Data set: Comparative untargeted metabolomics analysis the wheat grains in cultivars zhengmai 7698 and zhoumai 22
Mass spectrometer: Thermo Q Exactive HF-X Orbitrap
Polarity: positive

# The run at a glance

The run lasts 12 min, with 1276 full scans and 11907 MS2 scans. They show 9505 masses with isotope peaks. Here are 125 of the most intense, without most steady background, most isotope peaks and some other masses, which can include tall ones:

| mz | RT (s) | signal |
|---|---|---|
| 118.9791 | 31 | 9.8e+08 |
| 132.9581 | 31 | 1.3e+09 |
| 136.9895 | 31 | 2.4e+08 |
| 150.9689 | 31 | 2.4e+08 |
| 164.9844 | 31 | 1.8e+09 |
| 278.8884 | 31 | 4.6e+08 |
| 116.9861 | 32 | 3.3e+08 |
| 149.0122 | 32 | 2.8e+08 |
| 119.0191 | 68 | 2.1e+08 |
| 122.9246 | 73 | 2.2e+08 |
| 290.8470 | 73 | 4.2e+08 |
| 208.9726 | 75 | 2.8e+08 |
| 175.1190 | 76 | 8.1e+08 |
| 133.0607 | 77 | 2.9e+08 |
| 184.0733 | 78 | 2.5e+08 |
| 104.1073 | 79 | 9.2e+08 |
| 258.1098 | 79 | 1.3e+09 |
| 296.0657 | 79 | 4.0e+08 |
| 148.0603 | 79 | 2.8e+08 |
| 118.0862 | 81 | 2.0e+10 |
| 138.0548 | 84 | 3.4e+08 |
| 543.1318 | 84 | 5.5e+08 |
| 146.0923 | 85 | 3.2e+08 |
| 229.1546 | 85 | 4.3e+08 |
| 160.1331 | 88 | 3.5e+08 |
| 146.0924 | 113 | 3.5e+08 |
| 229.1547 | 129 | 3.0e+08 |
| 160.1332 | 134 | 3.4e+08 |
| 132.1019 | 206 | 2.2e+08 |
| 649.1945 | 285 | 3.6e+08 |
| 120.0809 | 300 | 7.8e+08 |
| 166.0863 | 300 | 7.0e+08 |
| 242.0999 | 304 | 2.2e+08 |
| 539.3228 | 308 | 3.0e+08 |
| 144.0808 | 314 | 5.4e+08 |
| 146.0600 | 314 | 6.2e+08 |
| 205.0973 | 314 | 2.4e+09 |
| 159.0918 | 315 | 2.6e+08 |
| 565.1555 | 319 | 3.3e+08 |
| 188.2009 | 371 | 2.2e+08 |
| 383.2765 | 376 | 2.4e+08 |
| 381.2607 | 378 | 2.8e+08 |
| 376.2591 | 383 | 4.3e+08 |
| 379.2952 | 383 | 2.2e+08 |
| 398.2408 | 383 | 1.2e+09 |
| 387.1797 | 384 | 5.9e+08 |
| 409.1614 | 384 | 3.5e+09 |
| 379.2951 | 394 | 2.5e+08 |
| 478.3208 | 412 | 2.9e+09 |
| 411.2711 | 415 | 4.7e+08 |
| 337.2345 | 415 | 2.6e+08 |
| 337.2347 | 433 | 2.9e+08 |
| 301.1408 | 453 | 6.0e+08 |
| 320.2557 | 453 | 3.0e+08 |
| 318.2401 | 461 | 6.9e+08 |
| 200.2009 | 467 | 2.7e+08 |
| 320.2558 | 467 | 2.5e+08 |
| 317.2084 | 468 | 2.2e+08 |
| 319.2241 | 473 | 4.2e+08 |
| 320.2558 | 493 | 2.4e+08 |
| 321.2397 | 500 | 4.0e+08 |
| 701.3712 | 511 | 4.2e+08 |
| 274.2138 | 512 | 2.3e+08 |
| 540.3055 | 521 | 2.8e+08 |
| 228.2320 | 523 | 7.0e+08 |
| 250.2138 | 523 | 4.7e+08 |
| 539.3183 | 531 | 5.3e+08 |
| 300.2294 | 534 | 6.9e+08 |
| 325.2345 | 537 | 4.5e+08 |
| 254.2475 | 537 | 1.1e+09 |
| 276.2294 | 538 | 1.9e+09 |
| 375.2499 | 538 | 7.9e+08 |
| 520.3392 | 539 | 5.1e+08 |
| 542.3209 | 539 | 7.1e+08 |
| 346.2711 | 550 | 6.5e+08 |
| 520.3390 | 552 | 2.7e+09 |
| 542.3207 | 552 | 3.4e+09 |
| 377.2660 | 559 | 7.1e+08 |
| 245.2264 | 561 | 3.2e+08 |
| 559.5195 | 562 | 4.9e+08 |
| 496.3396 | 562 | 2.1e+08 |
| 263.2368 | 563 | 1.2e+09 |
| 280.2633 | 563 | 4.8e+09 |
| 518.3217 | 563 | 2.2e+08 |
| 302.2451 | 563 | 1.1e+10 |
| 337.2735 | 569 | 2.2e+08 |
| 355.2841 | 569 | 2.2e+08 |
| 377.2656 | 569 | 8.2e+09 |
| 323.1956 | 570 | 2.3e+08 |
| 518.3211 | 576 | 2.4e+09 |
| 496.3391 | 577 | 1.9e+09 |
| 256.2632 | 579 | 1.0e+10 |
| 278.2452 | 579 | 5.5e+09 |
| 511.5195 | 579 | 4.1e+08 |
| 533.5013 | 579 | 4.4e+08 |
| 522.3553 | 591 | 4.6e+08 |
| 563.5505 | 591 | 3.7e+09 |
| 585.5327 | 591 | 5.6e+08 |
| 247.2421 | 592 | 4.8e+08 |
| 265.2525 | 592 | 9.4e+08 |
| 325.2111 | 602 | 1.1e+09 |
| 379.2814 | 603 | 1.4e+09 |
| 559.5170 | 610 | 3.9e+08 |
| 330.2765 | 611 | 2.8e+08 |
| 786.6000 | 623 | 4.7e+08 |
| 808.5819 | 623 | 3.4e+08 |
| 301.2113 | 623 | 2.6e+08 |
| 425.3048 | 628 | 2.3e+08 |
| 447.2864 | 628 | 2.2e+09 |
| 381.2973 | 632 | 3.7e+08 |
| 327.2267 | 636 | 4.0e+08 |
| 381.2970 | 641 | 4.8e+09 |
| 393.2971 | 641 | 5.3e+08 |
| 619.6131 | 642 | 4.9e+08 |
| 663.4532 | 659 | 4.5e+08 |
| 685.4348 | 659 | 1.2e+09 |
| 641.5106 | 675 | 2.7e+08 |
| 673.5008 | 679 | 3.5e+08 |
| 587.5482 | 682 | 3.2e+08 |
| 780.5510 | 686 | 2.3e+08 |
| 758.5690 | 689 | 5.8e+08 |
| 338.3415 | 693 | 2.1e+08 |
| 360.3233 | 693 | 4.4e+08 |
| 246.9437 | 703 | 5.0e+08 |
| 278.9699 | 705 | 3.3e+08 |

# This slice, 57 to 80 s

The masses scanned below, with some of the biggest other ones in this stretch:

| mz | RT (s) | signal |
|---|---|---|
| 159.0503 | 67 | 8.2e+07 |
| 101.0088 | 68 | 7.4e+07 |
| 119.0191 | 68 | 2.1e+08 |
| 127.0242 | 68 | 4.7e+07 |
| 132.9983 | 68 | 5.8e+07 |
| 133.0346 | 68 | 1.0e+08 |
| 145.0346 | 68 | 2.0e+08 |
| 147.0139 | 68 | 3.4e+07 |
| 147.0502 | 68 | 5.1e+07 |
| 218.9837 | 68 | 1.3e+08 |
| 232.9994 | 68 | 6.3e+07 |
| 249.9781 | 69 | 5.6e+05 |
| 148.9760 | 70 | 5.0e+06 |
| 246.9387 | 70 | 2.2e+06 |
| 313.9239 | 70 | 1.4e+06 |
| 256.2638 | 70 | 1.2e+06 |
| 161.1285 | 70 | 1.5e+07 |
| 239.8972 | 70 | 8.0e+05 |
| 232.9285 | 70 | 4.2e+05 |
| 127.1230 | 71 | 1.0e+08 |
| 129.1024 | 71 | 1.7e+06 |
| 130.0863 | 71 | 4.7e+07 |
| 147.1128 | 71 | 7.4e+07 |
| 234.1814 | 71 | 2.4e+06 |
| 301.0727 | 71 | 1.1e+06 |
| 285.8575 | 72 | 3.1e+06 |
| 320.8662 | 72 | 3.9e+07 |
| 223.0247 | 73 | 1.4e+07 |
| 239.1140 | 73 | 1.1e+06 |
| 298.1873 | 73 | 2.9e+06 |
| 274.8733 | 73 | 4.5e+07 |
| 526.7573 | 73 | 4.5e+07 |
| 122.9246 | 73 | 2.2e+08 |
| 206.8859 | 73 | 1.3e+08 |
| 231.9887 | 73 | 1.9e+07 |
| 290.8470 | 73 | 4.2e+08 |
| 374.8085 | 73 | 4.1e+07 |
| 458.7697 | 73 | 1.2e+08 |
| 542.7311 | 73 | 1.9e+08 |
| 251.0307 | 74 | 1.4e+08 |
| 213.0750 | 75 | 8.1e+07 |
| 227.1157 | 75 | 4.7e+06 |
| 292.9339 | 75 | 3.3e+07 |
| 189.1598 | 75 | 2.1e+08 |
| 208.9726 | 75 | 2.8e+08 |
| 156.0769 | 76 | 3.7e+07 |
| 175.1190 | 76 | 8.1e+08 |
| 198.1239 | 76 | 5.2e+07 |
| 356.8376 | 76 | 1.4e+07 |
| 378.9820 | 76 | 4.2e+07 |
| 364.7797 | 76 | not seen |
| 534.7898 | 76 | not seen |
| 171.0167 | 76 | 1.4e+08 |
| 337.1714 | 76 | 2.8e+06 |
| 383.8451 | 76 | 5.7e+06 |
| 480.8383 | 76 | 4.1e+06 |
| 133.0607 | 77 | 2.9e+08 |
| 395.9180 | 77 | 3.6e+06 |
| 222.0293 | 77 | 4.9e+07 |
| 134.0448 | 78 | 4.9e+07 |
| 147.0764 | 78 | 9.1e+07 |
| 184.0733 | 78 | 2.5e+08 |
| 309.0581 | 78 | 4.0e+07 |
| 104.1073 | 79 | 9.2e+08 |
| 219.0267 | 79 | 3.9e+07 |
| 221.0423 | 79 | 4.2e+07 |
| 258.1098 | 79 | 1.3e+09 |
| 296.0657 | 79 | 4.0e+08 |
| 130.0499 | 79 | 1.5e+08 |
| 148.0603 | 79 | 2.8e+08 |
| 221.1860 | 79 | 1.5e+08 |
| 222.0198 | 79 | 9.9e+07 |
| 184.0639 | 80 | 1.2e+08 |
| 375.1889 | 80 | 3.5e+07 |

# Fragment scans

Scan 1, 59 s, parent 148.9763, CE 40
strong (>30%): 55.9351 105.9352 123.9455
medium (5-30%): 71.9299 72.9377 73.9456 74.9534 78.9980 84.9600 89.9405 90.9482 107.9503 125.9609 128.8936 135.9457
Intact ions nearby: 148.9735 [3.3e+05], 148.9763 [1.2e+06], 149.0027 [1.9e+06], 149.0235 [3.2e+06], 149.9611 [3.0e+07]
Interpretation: Likely inorganic or metal-containing ion. (p = 0.80) The spectrum may be mixed.

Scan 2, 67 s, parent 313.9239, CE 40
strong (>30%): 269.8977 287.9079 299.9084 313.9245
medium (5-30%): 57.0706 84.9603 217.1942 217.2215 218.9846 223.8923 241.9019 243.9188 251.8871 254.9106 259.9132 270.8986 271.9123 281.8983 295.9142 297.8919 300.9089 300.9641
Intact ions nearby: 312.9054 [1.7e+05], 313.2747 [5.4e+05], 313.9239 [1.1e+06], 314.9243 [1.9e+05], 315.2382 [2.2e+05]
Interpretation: Likely inorganic or metal-containing ion. (p = 0.80)

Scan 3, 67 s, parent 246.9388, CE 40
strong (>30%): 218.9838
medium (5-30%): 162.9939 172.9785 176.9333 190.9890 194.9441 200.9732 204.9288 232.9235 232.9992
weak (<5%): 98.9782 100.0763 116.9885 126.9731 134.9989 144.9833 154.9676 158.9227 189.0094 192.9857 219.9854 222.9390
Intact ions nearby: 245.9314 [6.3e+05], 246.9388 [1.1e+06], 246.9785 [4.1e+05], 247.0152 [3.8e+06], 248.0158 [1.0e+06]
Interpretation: Likely inorganic or metal-containing ion. (p = 0.80) The spectrum may be mixed.

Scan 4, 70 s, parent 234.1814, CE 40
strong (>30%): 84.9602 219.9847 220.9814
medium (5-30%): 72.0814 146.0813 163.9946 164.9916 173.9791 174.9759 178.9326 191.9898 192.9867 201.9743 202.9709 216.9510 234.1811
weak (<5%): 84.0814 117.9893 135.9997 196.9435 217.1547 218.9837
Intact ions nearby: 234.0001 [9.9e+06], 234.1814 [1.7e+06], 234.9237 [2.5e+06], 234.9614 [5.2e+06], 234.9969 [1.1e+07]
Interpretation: Best ion formula, uncertain: C10H24N3O3+. This spectrum alone may not be enough to confirm it. Much of the strong signal is not assigned to this ion. The spectrum may be mixed.

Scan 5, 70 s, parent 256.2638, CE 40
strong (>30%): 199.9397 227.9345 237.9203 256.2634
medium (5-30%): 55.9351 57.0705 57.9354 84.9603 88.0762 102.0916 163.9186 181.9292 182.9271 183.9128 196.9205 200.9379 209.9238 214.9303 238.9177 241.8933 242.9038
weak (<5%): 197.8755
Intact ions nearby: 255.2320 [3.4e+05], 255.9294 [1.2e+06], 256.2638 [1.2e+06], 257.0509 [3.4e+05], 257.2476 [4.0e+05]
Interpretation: Best ion formula, uncertain: C16H34NO+. This scan alone may not settle the call. The spectrum may be mixed.

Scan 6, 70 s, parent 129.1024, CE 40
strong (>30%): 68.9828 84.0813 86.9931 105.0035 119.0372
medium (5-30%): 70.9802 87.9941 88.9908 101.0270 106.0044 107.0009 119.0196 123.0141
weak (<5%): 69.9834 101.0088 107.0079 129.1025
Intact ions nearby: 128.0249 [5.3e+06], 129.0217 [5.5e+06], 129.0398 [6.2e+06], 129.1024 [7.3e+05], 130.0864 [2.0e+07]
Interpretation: Ion formula C6H13N2O+; adduct and structure open. This ion alone may not settle the call. Much of the strong signal is not assigned to this ion. The spectrum may be mixed.

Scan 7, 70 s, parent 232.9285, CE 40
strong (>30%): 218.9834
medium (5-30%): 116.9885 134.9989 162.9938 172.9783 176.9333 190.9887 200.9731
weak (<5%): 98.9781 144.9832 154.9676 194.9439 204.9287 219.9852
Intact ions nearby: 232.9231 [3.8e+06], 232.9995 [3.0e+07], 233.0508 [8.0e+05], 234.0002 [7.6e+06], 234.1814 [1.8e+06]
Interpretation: Likely inorganic or metal-containing ion. (p = 0.80) The spectrum may be mixed.

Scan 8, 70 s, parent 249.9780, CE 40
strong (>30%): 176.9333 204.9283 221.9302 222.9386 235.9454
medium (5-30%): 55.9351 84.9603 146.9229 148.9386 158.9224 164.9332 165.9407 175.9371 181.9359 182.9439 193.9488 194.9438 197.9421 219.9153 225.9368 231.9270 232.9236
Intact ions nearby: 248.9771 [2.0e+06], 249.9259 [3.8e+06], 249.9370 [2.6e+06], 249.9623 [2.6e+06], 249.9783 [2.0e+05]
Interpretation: Likely inorganic or metal-containing ion. (p = 0.65) The spectrum may be mixed.

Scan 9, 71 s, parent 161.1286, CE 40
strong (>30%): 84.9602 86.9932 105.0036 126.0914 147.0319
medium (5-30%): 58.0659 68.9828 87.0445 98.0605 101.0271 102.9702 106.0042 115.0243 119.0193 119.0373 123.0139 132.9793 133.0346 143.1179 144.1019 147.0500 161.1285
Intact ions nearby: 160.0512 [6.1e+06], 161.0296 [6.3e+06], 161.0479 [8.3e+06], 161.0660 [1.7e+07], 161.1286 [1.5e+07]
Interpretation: Ion formula C7H17N2O2+; adduct and structure open. Much of the strong signal is not assigned to this ion. The spectrum may be mixed.

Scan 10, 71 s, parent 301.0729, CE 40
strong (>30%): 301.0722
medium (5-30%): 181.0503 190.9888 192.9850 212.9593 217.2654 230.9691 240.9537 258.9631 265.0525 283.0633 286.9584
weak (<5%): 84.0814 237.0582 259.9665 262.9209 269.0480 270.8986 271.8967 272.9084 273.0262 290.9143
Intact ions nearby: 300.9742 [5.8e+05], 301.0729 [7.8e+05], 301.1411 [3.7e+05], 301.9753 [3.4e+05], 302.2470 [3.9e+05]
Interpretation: Neutral losses: H2O to 283.0633, 2 H2O to 265.0525. Low-mass fragments fit 84.0814 C5H10N+. Commonly read as 84.0814 (lysine or pipecolate immonium), though other structures fit. No confident formula. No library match. The spectrum may be mixed.

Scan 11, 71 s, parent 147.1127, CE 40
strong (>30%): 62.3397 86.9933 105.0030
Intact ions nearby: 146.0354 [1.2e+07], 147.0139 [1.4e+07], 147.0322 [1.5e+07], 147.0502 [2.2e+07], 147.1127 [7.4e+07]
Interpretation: Ion formula C6H15N2O2+; adduct and structure open. Much of the strong signal is not assigned to this ion.

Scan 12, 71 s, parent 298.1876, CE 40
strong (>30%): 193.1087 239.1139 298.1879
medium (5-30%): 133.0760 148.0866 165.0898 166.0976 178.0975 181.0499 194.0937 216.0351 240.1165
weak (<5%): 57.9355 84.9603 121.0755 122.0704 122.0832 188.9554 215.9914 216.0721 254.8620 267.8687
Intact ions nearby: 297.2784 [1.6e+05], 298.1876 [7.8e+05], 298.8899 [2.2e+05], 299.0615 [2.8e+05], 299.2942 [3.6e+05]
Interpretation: Best ion formula, uncertain: C13H24N5O3+. (p = 0.76).
Candidates for C13H24N5O3 [M]+, with the chance of each: Diphthamide, C[N+](C)(C)C(CCc1nc(CC(N)C(=O)O)c[nH]1)C(N)=O, p=0.26; none of these, p=0.74
Peaks: m/z 133.0760 C8H9N2+ (C5H15N3O3 lost); m/z 148.0866 C8H10N3+ (C5H14N2O3 lost); m/z 166.0976 C8H12N3O+ (C5H12N2O2 lost); m/z 178.0975 C9H12N3O+ (C4H12N2O2 lost); m/z 193.1087 C9H13N4O+ (C4H11NO2 lost); m/z 194.0937 C9H12N3O2+ (C4H12N2O lost); m/z 239.1139 C10H15N4O3+ (C3H9N lost); m/z 298.1879 precursor

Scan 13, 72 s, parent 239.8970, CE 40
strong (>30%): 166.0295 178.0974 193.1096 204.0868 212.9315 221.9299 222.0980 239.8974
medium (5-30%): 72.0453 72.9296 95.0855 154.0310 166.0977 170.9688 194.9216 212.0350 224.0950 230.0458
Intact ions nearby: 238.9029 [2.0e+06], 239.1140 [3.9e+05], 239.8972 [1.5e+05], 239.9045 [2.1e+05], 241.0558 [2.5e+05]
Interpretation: No confident formula. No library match. The spectrum may be mixed.

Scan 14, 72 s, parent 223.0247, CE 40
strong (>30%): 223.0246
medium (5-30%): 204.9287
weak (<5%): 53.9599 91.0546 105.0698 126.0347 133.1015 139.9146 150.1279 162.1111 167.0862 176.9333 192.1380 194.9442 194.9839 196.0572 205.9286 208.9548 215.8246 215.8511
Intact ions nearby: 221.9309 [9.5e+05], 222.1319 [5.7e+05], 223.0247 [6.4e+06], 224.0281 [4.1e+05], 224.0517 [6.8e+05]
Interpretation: No confident formula. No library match.

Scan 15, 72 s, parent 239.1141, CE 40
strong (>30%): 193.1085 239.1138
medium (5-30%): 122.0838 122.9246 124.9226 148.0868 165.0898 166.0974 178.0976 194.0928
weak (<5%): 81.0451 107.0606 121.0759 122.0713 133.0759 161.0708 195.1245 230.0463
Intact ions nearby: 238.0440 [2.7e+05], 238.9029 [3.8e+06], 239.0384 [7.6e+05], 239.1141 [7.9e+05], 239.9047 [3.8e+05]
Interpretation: Ion C10H15N4O3+, likely [M+H]+ of C10H14N4O3; structure open. (p = 0.87) The spectrum may be mixed.
Peaks: m/z 81.0451 C4H5N2+ (C6H10N2O3 lost); m/z 121.0759 C7H9N2+ (C3H6N2O3 lost); m/z 122.0838 C7H10N2+•; m/z 133.0759 C8H9N2+ (C2H6N2O3 lost); m/z 148.0868 C8H10N3+ (C2H5NO3 lost); m/z 161.0708 C9H9N2O+ (CH6N2O2 lost); m/z 165.0898 C8H11N3O+•; m/z 166.0974 C8H12N3O+ (C2H3NO2 lost); m/z 178.0976 C9H12N3O+ (CH3NO2 lost); m/z 193.1085 C9H13N4O+ (CH2O2 lost); m/z 194.0928 C9H12N3O2+ (CH3NO lost); m/z 195.1245 C9H15N4O+ (CO2 lost); m/z 239.1138 precursor

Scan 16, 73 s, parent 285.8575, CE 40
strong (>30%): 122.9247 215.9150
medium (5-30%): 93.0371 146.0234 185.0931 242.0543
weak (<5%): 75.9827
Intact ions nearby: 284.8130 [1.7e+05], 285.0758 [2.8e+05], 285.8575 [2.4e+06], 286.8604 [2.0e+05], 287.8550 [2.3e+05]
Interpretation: Likely inorganic or metal-containing ion. (p = 0.65)

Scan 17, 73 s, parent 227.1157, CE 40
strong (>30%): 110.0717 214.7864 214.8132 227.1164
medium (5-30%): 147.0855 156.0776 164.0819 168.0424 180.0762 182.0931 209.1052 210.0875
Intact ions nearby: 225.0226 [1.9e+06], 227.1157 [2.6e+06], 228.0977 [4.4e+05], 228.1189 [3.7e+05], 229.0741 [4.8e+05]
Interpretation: Ion formula C9H20KN2O2+; adduct and structure open. This ion alone may not settle the call.

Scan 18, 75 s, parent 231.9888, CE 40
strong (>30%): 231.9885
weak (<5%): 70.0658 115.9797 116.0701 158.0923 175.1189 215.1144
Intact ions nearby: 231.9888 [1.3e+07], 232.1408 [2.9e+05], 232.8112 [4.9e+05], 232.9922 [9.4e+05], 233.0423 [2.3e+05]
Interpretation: No confident formula. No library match.

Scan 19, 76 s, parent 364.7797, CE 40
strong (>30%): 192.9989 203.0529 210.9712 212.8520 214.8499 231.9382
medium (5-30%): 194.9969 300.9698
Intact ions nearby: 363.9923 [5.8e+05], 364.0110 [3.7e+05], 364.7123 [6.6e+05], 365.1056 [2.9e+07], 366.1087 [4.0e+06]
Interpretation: Likely inorganic or metal-containing ion. (p = 0.65)

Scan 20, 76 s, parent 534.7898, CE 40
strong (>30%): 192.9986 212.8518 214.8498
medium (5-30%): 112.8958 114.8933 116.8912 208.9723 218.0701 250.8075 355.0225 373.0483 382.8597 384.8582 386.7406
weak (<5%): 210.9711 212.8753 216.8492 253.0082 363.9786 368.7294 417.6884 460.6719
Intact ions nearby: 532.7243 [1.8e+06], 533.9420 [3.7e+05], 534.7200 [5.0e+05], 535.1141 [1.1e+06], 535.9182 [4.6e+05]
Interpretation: Likely inorganic or metal-containing ion. (p = 0.65)

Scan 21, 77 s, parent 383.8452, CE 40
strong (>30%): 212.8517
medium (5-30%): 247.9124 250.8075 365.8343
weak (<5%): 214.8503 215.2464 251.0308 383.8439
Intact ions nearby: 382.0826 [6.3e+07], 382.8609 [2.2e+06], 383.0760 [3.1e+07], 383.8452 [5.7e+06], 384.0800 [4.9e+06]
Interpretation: Likely inorganic or metal-containing ion. (p = 0.80)

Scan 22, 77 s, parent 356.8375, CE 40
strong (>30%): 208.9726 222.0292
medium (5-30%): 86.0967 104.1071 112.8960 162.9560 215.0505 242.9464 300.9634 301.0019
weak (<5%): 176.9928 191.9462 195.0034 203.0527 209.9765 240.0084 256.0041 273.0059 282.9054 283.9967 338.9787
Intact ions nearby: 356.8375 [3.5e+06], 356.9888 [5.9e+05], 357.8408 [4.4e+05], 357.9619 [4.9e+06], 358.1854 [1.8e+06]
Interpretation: Likely inorganic or metal-containing ion. (p = 0.80)

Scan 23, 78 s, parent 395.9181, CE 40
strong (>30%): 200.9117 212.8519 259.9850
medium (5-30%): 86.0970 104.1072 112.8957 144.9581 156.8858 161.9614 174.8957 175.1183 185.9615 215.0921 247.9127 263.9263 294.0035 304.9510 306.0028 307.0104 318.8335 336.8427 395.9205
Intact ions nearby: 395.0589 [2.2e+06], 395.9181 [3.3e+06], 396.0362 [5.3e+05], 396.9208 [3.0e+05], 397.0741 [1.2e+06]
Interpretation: Likely inorganic or metal-containing ion. (p = 0.65)

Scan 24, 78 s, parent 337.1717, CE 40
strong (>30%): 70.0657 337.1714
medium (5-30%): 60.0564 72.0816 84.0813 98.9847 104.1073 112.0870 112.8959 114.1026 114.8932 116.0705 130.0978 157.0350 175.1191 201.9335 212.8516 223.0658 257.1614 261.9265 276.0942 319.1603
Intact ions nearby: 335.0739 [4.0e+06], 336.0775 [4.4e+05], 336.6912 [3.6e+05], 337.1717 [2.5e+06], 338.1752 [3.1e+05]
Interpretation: Best ion formula, uncertain: C12H25N4O7+. (p = 0.83).
Candidates for C12H24N4O7 [M+H]+, with the chance of each: NC(N)=NCCCC(NCC(=O)C(O)C(O)C(O)CO)C(=O)O, p=0.15; N2-Fructopyranosylarginine, N=C(N)NCCCC(NCC1(O)OCC(O)C(O)C1O)C(=O)O, p=0.15; NC(N)=NCCCC(N)C(=O)OCC1OC(O)C(O)C(O)C1O, p=0.11; NC(N)=NCCCC(NC1OC(CO)C(O)C(O)C1O)C(=O)O, p=0.03; NC(N)=NCCCC(NC1(CO)OC(CO)C(O)C1O)C(=O)O, p=0.03; none of these, p=0.53
Peaks: m/z 70.0657 C4H8N+; m/z 72.0816 C4H10N+; m/z 84.0813 C5H10N+; m/z 104.1073 C5H14NO+; m/z 112.0870 C5H10N3+; m/z 114.1026 C5H12N3+; m/z 116.0705 C5H10NO2+; m/z 130.0978 C5H12N3O+; m/z 175.1191 C6H15N4O2+ (C6H10O5 lost); m/z 257.1614 C11H21N4O3+ (CH4O4 lost); m/z 337.1714 precursor

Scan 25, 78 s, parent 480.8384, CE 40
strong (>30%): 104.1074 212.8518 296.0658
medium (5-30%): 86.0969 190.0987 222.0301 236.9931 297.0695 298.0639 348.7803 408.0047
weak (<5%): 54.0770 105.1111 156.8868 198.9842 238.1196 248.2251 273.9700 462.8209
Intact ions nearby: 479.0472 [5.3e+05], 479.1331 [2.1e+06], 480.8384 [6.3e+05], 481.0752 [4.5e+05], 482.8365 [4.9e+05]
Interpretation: Low-mass fragments fit 104.1074 C5H14NO+, 86.0969 C5H12N+. Commonly read as 104.1074 (choline), though other structures fit. No confident formula. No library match.

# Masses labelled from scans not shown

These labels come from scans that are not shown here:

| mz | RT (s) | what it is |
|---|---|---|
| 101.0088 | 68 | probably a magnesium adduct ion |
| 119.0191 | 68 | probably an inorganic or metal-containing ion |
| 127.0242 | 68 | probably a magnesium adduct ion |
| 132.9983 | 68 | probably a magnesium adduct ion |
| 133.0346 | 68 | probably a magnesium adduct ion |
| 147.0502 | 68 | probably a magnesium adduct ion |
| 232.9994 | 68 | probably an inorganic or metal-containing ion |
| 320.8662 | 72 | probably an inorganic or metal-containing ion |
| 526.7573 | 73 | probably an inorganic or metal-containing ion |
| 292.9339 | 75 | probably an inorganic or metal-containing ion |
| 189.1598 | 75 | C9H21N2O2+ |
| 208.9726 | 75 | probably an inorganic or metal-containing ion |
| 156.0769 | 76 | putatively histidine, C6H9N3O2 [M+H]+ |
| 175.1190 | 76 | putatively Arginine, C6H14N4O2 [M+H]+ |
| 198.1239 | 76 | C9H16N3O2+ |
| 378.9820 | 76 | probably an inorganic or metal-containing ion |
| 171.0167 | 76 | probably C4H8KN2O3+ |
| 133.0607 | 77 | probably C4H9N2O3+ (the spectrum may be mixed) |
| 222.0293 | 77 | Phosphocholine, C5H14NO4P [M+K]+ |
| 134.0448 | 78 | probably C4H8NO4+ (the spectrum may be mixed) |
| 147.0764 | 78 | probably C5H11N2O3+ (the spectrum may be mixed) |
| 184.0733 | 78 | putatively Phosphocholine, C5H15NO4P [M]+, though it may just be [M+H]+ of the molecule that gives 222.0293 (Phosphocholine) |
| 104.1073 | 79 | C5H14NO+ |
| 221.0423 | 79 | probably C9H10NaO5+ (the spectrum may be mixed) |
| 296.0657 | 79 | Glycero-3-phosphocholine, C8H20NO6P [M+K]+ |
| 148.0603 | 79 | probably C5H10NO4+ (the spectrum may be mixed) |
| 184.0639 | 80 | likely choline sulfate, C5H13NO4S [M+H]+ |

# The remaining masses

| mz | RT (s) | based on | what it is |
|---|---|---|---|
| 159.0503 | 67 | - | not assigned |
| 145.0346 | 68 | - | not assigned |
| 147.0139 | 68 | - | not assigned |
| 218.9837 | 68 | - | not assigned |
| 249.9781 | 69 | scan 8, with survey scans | probably an isotope peak of 248.9769 |
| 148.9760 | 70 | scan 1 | probably an inorganic or metal-containing ion |
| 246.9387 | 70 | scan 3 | probably an inorganic or metal-containing ion |
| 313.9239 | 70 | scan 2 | probably an inorganic or metal-containing ion |
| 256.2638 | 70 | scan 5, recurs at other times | tentatively C16H34NO+ (the spectrum may be mixed) (perhaps background, or a peak's tail) |
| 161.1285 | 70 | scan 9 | probably C7H17N2O2+ (the spectrum may be mixed) |
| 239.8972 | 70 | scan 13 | not assigned |
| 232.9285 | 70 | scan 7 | probably an inorganic or metal-containing ion |
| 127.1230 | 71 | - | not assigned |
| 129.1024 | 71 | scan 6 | probably C6H13N2O+ (the spectrum may be mixed) |
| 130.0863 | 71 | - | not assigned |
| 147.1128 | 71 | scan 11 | probably C6H15N2O2+ (the spectrum may be mixed) |
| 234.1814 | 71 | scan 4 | tentatively C10H24N3O3+ (the spectrum may be mixed) |
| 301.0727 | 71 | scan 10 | not assigned |
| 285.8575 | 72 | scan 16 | probably an inorganic or metal-containing ion |
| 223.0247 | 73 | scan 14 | not assigned |
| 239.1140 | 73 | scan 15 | probably C10H14N4O3 [M+H]+ (the spectrum may be mixed) |
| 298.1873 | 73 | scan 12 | tentatively C13H24N5O3+ |
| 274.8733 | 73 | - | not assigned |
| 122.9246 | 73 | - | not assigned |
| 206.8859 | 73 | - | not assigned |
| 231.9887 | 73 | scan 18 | not assigned |
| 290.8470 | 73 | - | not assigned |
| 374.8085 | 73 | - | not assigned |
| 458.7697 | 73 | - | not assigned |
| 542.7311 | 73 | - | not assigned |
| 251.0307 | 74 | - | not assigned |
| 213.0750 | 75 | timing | probably [M+K]+ of the molecule that gives 175.1190 (putatively Arginine) |
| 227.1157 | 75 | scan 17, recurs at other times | probably C9H20KN2O2+ (perhaps background, or a peak's tail) |
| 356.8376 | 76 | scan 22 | probably an inorganic or metal-containing ion |
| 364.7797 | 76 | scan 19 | probably an inorganic or metal-containing ion (not in the survey scan, so doubtful) |
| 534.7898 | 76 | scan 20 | probably an inorganic or metal-containing ion (not in the survey scan, so doubtful) |
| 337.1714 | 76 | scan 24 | tentatively C12H25N4O7+ |
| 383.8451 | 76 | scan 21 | probably an inorganic or metal-containing ion |
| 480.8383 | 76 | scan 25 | not assigned |
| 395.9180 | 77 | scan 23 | probably an inorganic or metal-containing ion |
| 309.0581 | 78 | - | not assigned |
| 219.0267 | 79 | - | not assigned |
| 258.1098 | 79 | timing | probably [M+H]+ of the molecule that gives 296.0657 (Glycero-3-phosphocholine) |
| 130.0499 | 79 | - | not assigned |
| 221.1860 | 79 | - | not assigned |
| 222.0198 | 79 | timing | probably [M+K]+ of the molecule that gives 184.0639 (likely choline sulfate) |
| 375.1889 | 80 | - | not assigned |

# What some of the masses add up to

- At 76 s, 2 masses probably come from one molecule, putatively Arginine (C6H14N4O2): 175.1190 [M+H]+ and 213.0750 [M+K]+.
- At 79 s, 2 masses probably come from one molecule, Glycero-3-phosphocholine (C8H20NO6P): 296.0657 [M+K]+ and 258.1098 [M+H]+.
- At 80 s, 2 masses probably come from one molecule, likely choline sulfate (C5H13NO4S): 184.0639 [M+H]+ and 222.0198 [M+K]+.